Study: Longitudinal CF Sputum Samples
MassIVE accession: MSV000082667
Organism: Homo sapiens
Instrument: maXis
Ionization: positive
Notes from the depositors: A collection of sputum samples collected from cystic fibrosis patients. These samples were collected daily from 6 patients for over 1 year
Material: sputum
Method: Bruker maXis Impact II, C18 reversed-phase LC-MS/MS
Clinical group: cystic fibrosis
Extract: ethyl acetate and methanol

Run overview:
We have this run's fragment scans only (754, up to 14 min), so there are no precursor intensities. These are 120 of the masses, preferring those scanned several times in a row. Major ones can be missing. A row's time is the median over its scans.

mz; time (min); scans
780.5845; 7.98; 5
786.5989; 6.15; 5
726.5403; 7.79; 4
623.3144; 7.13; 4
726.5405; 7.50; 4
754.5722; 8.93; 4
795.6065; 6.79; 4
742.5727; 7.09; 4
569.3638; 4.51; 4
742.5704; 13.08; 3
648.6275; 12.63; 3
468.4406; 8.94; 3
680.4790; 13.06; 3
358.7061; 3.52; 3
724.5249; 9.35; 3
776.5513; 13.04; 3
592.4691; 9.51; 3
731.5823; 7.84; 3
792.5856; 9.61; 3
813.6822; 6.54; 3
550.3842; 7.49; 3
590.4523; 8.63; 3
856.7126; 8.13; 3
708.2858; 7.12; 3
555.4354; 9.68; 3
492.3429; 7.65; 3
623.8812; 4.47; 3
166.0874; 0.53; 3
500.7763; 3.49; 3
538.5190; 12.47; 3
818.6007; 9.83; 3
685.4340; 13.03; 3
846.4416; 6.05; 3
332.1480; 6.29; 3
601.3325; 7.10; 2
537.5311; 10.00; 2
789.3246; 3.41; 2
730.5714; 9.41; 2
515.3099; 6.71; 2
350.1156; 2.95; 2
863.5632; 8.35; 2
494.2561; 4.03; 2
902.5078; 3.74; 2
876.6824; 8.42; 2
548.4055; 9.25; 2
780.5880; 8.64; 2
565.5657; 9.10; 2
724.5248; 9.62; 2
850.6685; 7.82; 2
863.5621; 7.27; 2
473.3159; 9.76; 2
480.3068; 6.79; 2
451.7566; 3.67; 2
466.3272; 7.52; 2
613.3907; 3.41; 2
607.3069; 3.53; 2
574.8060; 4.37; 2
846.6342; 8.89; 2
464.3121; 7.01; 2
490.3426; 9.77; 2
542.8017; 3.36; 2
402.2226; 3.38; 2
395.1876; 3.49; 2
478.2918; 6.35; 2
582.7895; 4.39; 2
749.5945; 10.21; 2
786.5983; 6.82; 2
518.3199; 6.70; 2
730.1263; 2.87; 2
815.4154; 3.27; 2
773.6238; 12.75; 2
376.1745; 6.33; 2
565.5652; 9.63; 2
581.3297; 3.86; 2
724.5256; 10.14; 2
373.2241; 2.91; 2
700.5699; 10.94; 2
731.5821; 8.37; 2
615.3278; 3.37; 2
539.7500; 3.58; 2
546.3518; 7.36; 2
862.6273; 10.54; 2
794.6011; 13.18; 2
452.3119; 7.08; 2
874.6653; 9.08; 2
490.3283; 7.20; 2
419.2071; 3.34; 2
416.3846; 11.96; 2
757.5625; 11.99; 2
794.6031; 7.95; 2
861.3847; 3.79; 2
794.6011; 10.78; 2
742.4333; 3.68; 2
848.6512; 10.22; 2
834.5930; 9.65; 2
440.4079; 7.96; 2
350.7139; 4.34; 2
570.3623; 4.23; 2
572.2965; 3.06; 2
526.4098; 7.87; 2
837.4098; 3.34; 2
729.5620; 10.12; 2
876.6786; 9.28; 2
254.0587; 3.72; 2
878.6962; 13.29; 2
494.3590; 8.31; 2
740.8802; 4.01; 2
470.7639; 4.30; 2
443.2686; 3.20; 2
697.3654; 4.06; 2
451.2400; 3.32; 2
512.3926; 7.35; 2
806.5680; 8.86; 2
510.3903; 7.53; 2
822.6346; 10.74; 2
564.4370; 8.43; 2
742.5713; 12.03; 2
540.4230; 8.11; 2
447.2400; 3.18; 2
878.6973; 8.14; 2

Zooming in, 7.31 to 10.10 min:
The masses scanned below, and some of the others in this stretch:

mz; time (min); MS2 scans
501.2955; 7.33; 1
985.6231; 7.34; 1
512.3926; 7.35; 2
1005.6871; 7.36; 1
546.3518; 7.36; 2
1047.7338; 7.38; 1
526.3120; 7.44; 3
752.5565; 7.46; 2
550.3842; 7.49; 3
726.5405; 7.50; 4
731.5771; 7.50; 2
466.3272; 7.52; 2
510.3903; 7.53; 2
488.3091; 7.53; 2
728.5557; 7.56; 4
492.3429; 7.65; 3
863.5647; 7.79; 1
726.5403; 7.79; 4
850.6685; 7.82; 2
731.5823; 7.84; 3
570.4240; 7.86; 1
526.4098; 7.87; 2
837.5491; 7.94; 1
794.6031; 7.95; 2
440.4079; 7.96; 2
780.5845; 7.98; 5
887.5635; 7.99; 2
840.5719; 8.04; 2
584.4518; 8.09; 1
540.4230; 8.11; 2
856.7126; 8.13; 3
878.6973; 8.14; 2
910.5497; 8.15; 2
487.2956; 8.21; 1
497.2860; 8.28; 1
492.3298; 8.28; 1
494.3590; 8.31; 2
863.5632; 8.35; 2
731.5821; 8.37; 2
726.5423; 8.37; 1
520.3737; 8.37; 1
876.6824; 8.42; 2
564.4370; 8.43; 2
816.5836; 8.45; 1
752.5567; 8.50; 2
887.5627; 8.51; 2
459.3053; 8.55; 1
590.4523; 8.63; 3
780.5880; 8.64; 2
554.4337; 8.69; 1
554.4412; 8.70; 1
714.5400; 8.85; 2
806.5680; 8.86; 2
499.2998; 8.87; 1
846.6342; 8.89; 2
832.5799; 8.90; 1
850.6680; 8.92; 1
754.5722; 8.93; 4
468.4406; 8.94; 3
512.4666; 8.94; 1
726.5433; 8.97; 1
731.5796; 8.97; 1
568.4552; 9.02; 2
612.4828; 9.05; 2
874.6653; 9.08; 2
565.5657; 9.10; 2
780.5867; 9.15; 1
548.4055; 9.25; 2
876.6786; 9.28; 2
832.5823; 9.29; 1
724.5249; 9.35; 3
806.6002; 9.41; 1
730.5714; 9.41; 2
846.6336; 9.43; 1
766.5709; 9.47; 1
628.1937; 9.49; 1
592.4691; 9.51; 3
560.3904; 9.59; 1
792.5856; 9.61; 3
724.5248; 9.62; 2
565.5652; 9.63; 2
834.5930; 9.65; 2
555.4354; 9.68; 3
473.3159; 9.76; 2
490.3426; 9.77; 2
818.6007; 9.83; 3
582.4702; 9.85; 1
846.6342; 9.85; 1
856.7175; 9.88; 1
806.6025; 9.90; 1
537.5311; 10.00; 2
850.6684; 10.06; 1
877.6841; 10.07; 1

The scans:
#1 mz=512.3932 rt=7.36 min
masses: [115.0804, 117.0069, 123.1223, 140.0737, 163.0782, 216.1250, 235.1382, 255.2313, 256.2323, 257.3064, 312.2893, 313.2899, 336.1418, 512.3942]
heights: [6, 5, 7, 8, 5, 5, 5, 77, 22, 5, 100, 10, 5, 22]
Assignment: Best ion formula, uncertain: C29H54NO6+. This scan alone may not settle the call.
Peak formulas, by exact mass: 255.2313 = C16H31O2+; 312.2893 = C19H38NO2+; 512.3942 = C29H54NO6+ precursor

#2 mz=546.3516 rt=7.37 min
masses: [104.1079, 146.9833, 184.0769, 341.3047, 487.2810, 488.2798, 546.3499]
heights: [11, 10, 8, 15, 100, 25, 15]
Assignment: Tentatively the lipid LPC 18:0 (C26H54NO7P, [M+Na]+).
Peak formulas, by exact mass: 104.1079 = C5H14NO+; 146.9833 = C4H4O4P+; 341.3047 = C21H41O3+; 487.2810 = C23H45NaO7P+; 546.3499 = C26H54NNaO7P+ precursor

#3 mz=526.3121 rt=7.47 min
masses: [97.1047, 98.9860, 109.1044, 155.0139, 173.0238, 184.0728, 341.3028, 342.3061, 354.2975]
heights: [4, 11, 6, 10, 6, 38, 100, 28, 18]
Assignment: Tentatively the lipid LPS 18:0 (C24H48NO9P, [M+H]+).
Peak formulas, by exact mass: 341.3028 = C21H41O3+; 354.2975 = C21H40NO3+

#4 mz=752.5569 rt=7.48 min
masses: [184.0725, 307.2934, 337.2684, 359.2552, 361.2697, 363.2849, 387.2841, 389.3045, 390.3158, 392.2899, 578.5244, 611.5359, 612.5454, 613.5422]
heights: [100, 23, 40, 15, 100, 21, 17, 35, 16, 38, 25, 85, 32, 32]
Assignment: Best ion formula, uncertain: C43H79NO7P+. Class: Glycerophospholipids.
Peak formulas, by exact mass: 359.2552 = C23H35O3+; 361.2697 = C23H37O3+; 389.3045 = C25H41O3+; 392.2899 = C20H43NO4P+; 611.5359 = C41H71O3+; 612.5454 = C37H75NO3P+

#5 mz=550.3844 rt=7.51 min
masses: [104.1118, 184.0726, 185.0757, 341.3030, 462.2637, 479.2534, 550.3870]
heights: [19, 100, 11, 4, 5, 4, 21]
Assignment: Tentatively the lipid LPC 20:1 (C28H56NO7P, [M+H]+).
Peak formulas, by exact mass: 341.3030 = C21H41O3+; 550.3870 = C28H57NO7P+ precursor

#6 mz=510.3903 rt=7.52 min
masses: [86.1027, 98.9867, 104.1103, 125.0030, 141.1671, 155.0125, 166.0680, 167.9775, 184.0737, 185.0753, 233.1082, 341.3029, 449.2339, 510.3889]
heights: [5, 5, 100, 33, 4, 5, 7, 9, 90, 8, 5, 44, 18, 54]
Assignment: C26H57NO6P+; most likely C26H56NO6P as [M+H]+. No structure assigned. Class: Glycerophospholipids. This scan alone may not settle the call.
Peak formulas, by exact mass: 341.3029 = C21H41O3+; 510.3889 = C26H57NO6P+ precursor

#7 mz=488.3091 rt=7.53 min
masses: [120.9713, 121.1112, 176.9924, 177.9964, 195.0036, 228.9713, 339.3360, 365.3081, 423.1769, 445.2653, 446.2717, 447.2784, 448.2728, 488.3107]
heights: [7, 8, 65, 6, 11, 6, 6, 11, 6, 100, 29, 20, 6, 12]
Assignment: Tentatively the lipid LPE O-18:1 (C23H48NO6P, [M+Na]+).
Peak formulas, by exact mass: 176.9924 = C3H7NaO5P+; 445.2653 = C21H43NaO6P+; 488.3107 = C23H48NNaO6P+ precursor

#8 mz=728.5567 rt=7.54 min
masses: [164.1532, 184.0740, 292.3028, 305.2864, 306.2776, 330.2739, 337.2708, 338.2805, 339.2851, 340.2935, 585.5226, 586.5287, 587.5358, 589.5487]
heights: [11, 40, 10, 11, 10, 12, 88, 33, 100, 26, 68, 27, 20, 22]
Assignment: Ion formula C41H79NO7P+; adduct and structure open. Class: Glycerophospholipids.
Peak formulas, by exact mass: 306.2776 = C20H36NO+; 337.2708 = C21H37O3+; 585.5226 = C39H69O3+; 587.5358 = C39H71O3+

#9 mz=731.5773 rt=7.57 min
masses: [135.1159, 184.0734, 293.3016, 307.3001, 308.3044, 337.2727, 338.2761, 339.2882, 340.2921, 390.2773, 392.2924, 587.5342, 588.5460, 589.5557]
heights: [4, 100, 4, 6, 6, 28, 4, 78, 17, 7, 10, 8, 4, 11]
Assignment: Ion formula C41H81NO7P+; adduct and structure open. Class: Glycerophospholipids. The selected precursor is its M+1 isotope peak.

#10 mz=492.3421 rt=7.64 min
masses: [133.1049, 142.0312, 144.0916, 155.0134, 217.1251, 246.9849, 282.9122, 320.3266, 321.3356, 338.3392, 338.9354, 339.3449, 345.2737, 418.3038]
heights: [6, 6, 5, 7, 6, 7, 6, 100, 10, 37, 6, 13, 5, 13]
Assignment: Ion formula C25H51NO6P+; adduct and structure open.

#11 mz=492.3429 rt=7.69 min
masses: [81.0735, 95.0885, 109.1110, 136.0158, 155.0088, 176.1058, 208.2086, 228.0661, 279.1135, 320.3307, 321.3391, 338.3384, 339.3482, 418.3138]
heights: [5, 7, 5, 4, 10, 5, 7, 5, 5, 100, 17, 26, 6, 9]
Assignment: Likely the lipid LPE O-20:2 (C25H50NO6P, [M+H]+).
Peak formulas, by exact mass: 136.0158 = C3H7NO3P+; 155.0088 = C3H8O5P+; 176.1058 = C11H14NO+; 320.3307 = C22H42N+; 338.3384 = C22H44NO+

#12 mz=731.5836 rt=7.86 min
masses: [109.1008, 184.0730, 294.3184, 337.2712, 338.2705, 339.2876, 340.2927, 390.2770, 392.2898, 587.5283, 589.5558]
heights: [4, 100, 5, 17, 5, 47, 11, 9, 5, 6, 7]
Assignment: Best ion formula, uncertain: C41H81NO7P+. The selected precursor is its M+1 isotope peak.

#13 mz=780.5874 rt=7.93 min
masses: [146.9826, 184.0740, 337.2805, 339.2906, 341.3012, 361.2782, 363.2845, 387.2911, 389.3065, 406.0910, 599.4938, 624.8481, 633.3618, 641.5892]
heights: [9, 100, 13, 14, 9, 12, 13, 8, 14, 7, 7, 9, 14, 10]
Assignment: Best ion formula, uncertain: C45H83NO7P+.
Peak formulas, by exact mass: 146.9826 = C4H4O4P+; 339.2906 = C21H39O3+; 341.3012 = C21H41O3+; 641.5892 = C43H77O3+

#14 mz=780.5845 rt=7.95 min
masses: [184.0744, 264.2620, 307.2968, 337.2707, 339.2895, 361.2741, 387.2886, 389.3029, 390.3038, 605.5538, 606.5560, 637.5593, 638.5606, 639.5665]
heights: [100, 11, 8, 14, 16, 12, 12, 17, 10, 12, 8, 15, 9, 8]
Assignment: Best ion formula, uncertain: C45H83NO7P+.
Peak formulas, by exact mass: 307.2968 = C21H39O+; 337.2707 = C21H37O3+; 339.2895 = C21H39O3+; 361.2741 = C23H37O3+; 387.2886 = C25H39O3+; 389.3029 = C25H41O3+; 605.5538 = C39H73O4+; 637.5593 = C43H73O3+; 638.5606 = C39H77NO3P+; 639.5665 = C43H75O3+

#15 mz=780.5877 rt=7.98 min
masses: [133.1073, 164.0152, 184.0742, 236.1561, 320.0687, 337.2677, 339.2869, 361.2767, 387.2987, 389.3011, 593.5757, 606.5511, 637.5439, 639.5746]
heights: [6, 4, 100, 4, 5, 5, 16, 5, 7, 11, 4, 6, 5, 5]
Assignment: Best ion formula, uncertain: C45H83NO7P+. Class: Glycerophospholipids.
Peak formulas, by exact mass: 339.2869 = C21H39O3+; 387.2987 = C22H44O3P+; 389.3011 = C25H41O3+; 639.5746 = C43H75O3+

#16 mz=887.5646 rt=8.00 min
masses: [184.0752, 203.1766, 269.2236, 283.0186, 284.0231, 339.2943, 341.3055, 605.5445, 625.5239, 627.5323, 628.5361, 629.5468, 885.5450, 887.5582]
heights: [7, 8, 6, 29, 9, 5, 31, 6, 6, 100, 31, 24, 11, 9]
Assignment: Tentatively the lipid PI 38:4 (C47H83O13P, [M+H]+). This scan alone may not settle the call.
Peak formulas, by exact mass: 269.2236 = C20H29+; 283.0186 = C8H12O9P+; 341.3055 = C21H41O3+; 627.5323 = C41H71O4+; 629.5468 = C41H73O4+; 887.5582 = C47H84O13P+ precursor

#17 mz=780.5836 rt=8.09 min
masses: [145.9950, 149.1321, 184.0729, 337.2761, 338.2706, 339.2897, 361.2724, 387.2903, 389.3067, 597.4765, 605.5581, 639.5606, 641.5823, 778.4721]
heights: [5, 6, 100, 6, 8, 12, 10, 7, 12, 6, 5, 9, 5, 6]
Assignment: Best ion formula, uncertain: C45H83NO7P+.
Peak formulas, by exact mass: 149.1321 = C11H17+; 338.2706 = C20H36NO3+; 339.2897 = C21H39O3+; 361.2724 = C23H37O3+; 387.2903 = C25H39O3+; 605.5581 = C36H78O4P+

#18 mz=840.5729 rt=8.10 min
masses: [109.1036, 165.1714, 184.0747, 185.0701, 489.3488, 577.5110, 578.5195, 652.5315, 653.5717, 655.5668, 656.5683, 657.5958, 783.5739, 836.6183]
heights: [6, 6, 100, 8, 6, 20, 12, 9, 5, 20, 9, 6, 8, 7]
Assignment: Likely the lipid PS 40:4 (C46H82NO10P, [M+H]+).
Peak formulas, by exact mass: 489.3488 = C30H50O3P+; 655.5668 = C43H75O4+

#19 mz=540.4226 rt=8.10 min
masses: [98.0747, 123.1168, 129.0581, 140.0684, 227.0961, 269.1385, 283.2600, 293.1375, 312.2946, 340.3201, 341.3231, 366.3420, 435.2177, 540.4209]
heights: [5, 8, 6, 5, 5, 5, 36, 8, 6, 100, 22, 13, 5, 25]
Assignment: Best ion formula, uncertain: C31H58NO6+. This scan alone may not settle the call.
Peak formulas, by exact mass: 123.1168 = C9H15+; 269.1385 = C14H21O5+; 283.2600 = C18H35O2+; 293.1375 = C16H21O5+; 340.3201 = C21H42NO2+; 540.4209 = C31H58NO6+ precursor

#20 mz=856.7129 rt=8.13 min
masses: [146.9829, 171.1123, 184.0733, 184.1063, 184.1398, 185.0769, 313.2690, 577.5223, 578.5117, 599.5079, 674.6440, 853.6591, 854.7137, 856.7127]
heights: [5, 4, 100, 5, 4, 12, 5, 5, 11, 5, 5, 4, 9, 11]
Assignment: Tentatively the lipid PC O-42:2 (C50H98NO7P, [M+H]+).
Peak formulas, by exact mass: 146.9829 = C4H4O4P+; 577.5223 = C37H69O4+; 578.5117 = C36H68NO4+; 674.6440 = C44H84NO3+; 856.7127 = C50H99NO7P+ precursor

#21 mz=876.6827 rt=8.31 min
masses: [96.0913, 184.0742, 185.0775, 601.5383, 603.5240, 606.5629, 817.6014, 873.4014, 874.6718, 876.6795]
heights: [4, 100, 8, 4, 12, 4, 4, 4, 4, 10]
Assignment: Likely the lipid PC O-44:6 (C52H94NO7P, [M+H]+).
Peak formulas, by exact mass: 606.5629 = C42H72NO+; 817.6014 = C49H86O7P+; 876.6795 = C52H95NO7P+ precursor

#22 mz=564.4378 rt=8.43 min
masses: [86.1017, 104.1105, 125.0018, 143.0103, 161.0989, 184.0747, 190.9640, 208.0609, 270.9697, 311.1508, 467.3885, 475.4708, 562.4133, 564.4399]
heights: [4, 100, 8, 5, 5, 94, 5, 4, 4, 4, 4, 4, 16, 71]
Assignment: Best ion formula, uncertain: C30H63NO6P+. This scan alone may not settle the call.

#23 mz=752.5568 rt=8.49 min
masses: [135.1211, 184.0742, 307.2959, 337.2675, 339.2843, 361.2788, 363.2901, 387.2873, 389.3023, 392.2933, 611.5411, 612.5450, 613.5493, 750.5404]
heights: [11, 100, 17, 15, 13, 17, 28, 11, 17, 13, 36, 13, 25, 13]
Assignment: Best ion formula, uncertain: C43H79NO7P+. Class: Glycerophospholipids.
Peak formulas, by exact mass: 307.2959 = C21H39O+; 363.2901 = C23H39O3+; 387.2873 = C25H39O3+; 389.3023 = C25H41O3+; 611.5411 = C41H71O3+

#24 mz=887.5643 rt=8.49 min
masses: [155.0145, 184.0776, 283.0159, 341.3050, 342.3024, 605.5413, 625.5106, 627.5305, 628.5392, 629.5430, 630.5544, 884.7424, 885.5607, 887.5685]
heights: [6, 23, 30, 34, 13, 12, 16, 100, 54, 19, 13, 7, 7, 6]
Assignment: Likely the lipid PI 38:4 (C47H83O13P, [M+H]+). This scan alone may not settle the call.
Peak formulas, by exact mass: 283.0159 = C15H8O4P+; 341.3050 = C21H41O3+; 887.5685 = C47H84O13P+ precursor

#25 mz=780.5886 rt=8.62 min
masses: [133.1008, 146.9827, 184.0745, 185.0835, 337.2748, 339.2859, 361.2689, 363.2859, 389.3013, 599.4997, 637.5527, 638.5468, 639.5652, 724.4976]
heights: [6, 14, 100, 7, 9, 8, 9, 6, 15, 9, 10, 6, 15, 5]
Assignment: Best ion formula, uncertain: C45H83NO7P+. Class: Glycerophospholipids.
Peak formulas, by exact mass: 133.1008 = C10H13+; 146.9827 = C4H4O4P+; 337.2748 = C21H37O3+; 339.2859 = C21H39O3+; 363.2859 = C23H39O3+; 389.3013 = C25H41O3+; 599.4997 = C39H67O4+

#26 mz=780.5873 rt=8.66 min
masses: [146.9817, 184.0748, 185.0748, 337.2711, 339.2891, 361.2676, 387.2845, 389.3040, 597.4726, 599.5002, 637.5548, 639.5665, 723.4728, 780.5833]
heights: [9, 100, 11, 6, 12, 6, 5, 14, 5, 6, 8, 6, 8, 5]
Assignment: Best ion formula, uncertain: C45H83NO7P+.
Peak formulas, by exact mass: 337.2711 = C21H37O3+; 339.2891 = C21H39O3+; 389.3040 = C25H41O3+; 599.5002 = C39H67O4+; 639.5665 = C43H75O3+; 780.5833 = C45H83NO7P+ precursor

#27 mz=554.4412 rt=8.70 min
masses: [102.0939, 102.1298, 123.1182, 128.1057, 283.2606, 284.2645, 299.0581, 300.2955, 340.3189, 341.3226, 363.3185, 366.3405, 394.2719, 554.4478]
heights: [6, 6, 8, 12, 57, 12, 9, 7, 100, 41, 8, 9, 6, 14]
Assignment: Ion formula C32H60NO6+; adduct and structure open. This scan alone may not settle the call.
Peak formulas, by exact mass: 128.1057 = C7H14NO+; 283.2606 = C18H35O2+; 340.3189 = C21H42NO2+

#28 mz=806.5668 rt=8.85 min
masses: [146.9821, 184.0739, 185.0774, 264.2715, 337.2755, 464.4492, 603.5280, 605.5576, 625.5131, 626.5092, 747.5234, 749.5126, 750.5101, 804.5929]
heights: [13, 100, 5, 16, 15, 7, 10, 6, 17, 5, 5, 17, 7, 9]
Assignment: C46H81NO8P+; most likely C46H80NO8P as [M+H]+. No structure assigned. Class: Glycerophospholipids.
Peak formulas, by exact mass: 747.5234 = C44H76O7P+; 749.5126 = C43H74O8P+; 750.5101 = C42H73NO8P+

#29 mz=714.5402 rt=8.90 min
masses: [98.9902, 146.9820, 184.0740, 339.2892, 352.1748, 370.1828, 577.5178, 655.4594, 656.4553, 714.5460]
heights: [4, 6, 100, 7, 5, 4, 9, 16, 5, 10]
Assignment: Tentatively the lipid PC O-32:3 (C40H76NO7P, [M+H]+). This scan alone may not settle the call.
Peak formulas, by exact mass: 339.2892 = C21H39O3+; 577.5178 = C37H69O4+; 714.5460 = C40H77NO7P+ precursor

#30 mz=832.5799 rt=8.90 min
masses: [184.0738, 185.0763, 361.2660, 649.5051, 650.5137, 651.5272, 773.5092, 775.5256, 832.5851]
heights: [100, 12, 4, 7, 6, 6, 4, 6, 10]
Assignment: C48H83NO8P+; most likely C48H82NO8P as [M+H]+. No structure assigned. Class: Glycerophospholipids. This scan alone may not settle the call.
Peak formulas, by exact mass: 773.5092 = C45H74O8P+; 775.5256 = C45H76O8P+; 832.5851 = C48H83NO8P+ precursor

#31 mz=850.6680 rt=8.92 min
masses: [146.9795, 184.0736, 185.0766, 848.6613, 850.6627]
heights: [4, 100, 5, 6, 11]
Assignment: C50H93NO7P+; most likely C50H92NO7P as [M+H]+. No structure assigned.

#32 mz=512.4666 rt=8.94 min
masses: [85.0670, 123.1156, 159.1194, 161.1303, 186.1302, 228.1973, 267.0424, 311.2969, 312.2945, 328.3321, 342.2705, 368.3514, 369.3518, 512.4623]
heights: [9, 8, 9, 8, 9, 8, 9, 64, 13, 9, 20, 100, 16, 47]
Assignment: Best ion formula, uncertain: C31H62NO4+.

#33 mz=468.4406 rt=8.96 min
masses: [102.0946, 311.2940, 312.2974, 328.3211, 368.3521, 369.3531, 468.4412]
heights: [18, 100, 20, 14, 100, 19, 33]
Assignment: Tentatively CCCCCCCCCCCCCCCCCC(=O)OCCN1C(C)(C)CC(O)CC1(C)C or a related isomer (C29H57NO3, [M+H]+).
Peak formulas, by exact mass: 311.2940 = C20H39O2+; 328.3211 = C20H42NO2+; 368.3521 = C23H46NO2+; 468.4412 = C29H58NO3+ precursor

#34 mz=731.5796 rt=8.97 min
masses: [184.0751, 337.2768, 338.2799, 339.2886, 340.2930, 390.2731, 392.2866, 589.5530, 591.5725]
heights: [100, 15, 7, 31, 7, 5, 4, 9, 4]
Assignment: Best ion formula, uncertain: C41H81NO7P+. Class: Glycerophospholipids. The selected precursor is its M+1 isotope peak.

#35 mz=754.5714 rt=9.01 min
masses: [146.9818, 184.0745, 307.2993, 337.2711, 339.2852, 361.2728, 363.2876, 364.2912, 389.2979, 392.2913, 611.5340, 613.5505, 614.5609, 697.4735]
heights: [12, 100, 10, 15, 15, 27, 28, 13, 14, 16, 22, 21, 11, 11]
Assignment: Best ion formula, uncertain: C43H81NO7P+. Class: Glycerophospholipids.
Peak formulas, by exact mass: 307.2993 = C21H39O+; 337.2711 = C21H37O3+; 361.2728 = C23H37O3+; 363.2876 = C23H39O3+; 613.5505 = C41H73O3+; 614.5609 = C37H77NO3P+

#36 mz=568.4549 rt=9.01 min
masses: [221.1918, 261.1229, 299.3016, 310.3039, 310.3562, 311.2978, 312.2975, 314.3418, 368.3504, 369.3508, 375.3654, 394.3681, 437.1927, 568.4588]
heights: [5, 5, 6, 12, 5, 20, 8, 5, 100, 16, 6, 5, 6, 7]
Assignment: C33H62NO6+; most likely C33H61NO6 as [M+H]+. No structure assigned. This scan alone may not settle the call.
Ranked candidates for C33H61NO6 [M+H]+: CCCCCCCCCCCCCCCCCC(=O)OCCN1C(C)(C)CC(OC(=O)CCC(=O)O)CC1(C)C (in silico), p=0.18; none of these, p=0.82
Peak formulas, by exact mass: 314.3418 = C20H44NO+; 368.3504 = C23H46NO2+; 394.3681 = C25H48NO2+; 568.4588 = C33H62NO6+ precursor

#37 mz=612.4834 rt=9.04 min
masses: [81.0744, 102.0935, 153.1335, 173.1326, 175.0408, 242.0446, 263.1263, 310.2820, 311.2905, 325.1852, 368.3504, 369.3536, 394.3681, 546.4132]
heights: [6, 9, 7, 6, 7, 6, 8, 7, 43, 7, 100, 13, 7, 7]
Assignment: Best ion formula, uncertain: C35H66NO7+. This scan alone may not settle the call.
Peak formulas, by exact mass: 173.1326 = C13H17+; 263.1263 = C15H19O4+; 368.3504 = C23H46NO2+; 394.3681 = C25H48NO2+; 546.4132 = C33H56NO5+

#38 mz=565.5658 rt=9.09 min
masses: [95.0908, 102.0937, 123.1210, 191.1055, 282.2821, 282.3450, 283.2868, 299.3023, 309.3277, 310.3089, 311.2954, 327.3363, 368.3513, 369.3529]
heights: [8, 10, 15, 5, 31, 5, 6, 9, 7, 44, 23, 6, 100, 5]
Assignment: Likely N-[2-(hexadecanoylamino)ethyl]octadecanamide, CCCCCCCCCCCCCCCCCC(=O)NCCNC(=O)CCCCCCCCCCCCCCC or a close isomer (C36H72N2O2, [M+H]+). Class: Fatty Acyls. This scan alone may not settle the call.
Peak formulas, by exact mass: 299.3023 = C18H39N2O+; 309.3277 = C20H41N2+; 310.3089 = C20H40NO+; 311.2954 = C20H39O2+; 327.3363 = C20H43N2O+; 368.3513 = C23H46NO2+

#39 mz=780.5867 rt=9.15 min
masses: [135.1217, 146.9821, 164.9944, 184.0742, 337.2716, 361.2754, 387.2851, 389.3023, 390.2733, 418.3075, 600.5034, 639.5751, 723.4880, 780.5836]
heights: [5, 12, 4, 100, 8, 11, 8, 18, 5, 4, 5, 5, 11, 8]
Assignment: Ion formula C45H83NO7P+; adduct and structure open. Class: Glycerophospholipids. This scan alone may not settle the call.
Peak formulas, by exact mass: 164.9944 = C4H6O5P+; 337.2716 = C21H37O3+; 387.2851 = C25H39O3+; 389.3023 = C25H41O3+; 390.2733 = C20H41NO4P+; 639.5751 = C43H75O3+; 780.5836 = C45H83NO7P+ precursor

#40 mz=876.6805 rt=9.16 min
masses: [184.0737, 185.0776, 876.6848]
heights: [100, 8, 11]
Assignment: C52H95NO7P+; most likely C52H94NO7P as [M+H]+. No structure assigned.

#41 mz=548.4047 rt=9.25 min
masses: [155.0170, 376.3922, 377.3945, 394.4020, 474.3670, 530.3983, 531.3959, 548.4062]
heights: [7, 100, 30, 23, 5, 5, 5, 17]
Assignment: Likely the lipid LPE O-24:2 (C29H58NO6P, [M+H]+).
Peak formulas, by exact mass: 376.3922 = C26H50N+; 394.4020 = C26H52NO+; 474.3670 = C26H53NO4P+; 530.3983 = C29H57NO5P+; 548.4062 = C29H59NO6P+ precursor

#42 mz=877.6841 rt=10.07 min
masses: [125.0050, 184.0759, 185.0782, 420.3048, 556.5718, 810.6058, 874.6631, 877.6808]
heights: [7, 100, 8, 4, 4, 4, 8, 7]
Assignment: Likely the lipid PC O-44:6 (C52H94NO7P, [M+H]+). The selected precursor is its M+1 isotope peak.

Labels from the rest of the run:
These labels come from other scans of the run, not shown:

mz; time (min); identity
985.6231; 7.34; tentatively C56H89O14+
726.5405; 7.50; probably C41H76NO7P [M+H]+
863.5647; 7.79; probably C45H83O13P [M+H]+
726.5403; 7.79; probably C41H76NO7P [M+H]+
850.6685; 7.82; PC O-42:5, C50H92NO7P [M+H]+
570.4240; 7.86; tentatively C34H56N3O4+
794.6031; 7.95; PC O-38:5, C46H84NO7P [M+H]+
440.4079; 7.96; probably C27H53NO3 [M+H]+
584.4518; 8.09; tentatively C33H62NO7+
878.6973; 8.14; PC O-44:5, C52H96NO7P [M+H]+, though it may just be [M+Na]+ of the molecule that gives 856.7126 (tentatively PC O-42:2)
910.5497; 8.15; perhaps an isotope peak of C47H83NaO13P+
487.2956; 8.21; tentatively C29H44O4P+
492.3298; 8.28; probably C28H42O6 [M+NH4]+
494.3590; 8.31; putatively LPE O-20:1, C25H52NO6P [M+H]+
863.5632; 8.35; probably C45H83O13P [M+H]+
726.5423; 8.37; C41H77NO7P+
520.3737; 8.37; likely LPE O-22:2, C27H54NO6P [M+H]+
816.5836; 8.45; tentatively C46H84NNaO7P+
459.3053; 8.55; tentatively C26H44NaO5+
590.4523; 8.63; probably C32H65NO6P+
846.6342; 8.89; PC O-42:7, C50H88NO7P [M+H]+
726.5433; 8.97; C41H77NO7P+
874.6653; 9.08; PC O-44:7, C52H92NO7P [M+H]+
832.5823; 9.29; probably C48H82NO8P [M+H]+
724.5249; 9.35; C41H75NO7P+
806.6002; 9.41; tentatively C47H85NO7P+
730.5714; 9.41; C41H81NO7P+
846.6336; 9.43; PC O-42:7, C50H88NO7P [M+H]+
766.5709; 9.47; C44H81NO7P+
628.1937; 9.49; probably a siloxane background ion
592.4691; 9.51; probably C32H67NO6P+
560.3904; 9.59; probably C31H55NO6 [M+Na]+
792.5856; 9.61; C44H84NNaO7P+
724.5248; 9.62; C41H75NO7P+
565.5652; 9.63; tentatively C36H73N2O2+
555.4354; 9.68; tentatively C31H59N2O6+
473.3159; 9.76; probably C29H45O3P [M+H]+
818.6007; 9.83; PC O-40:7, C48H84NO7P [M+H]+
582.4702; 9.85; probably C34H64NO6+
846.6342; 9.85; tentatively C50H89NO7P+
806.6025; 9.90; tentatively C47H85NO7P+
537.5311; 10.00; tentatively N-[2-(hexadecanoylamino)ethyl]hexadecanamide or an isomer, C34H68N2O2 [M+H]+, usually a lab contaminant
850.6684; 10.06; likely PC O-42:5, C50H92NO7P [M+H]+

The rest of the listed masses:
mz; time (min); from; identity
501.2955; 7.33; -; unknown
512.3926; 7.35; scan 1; tentatively C29H54NO6+
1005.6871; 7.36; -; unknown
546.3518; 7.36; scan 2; tentatively LPC 18:0, C26H54NO7P [M+Na]+
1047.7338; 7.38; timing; probably [2M+H]+ of the molecule that gives 546.3518 (tentatively LPC 18:0)
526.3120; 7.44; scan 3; tentatively LPS 18:0, C24H48NO9P [M+H]+
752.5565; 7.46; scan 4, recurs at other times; tentatively C43H79NO7P+ (perhaps background, or a peak's tail)
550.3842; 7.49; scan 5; tentatively LPC 20:1, C28H56NO7P [M+H]+
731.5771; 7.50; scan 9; perhaps an isotope peak of C41H81NO7P+
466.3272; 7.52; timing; probably [M+H]+ of the molecule that gives 488.3091 (tentatively LPE O-18:1)
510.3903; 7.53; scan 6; probably C26H56NO6P [M+H]+
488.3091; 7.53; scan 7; tentatively LPE O-18:1, C23H48NO6P [M+Na]+
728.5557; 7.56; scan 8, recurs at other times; C41H79NO7P+ (perhaps background, or a peak's tail)
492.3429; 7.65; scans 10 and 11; likely LPE O-20:2, C25H50NO6P [M+H]+
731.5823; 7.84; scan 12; perhaps an isotope peak of C41H81NO7P+
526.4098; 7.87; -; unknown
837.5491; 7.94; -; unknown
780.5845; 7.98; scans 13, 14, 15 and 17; tentatively C45H83NO7P+
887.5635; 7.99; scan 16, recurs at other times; tentatively PI 38:4, C47H83O13P [M+H]+ (perhaps background, or a peak's tail)
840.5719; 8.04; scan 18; likely PS 40:4, C46H82NO10P [M+H]+
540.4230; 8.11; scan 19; tentatively C31H58NO6+
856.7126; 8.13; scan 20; tentatively PC O-42:2, C50H98NO7P [M+H]+
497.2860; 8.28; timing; probably [M+Na]+ of the molecule that gives 492.3298 (C28H42O6)
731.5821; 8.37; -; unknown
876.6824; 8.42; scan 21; likely PC O-44:6, C52H94NO7P [M+H]+
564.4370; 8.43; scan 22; tentatively C30H63NO6P+
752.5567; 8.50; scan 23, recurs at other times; tentatively C43H79NO7P+ (perhaps background, or a peak's tail)
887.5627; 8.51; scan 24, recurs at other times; likely PI 38:4, C47H83O13P [M+H]+ (perhaps background, or a peak's tail)
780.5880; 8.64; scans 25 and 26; tentatively C45H83NO7P+
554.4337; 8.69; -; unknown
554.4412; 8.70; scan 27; probably C32H60NO6+
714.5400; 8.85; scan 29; tentatively PC O-32:3, C40H76NO7P [M+H]+
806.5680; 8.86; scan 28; probably C46H80NO8P [M+H]+
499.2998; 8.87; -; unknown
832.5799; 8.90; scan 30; probably C48H82NO8P [M+H]+
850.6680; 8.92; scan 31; probably C50H92NO7P [M+H]+
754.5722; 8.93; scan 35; tentatively C43H81NO7P+
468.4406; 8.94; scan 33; tentatively CCCCCCCCCCCCCCCCCC(=O)OCCN1C(C)(C)CC(O)CC1(C)C or an isomer, C29H57NO3 [M+H]+, usually a lab contaminant
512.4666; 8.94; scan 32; tentatively C31H62NO4+
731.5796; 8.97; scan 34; perhaps an isotope peak of C41H81NO7P+
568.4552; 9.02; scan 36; probably C33H61NO6 [M+H]+
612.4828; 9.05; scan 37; tentatively C35H66NO7+
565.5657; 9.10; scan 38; likely N-[2-(hexadecanoylamino)ethyl]octadecanamide or an isomer, C36H72N2O2 [M+H]+, usually a lab contaminant
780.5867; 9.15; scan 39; probably C45H83NO7P+
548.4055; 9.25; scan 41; likely LPE O-24:2, C29H58NO6P [M+H]+
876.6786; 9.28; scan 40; probably C52H94NO7P [M+H]+
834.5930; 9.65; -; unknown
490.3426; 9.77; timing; probably [M+NH4]+ of the molecule that gives 473.3159 (C29H45O3P)
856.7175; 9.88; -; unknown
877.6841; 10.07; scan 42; perhaps an isotope peak of C52H95NO7P+

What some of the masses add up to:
- At 7.36 min, 2 masses probably come from one molecule, tentatively LPC 18:0 (C26H54NO7P): 546.3518 [M+Na]+ and 1047.7338 [2M+H]+.
- At 7.53 min, 2 masses probably come from one molecule, tentatively LPE O-18:1 (C23H48NO6P): 488.3091 [M+Na]+ and 466.3272 [M+H]+.
- At 8.28 min, 2 masses probably come from one molecule, C28H42O6: 492.3298 [M+NH4]+ and 497.2860 [M+Na]+.
- At 9.76 min, 2 masses probably come from one molecule, C29H45O3P: 473.3159 [M+H]+ and 490.3426 [M+NH4]+.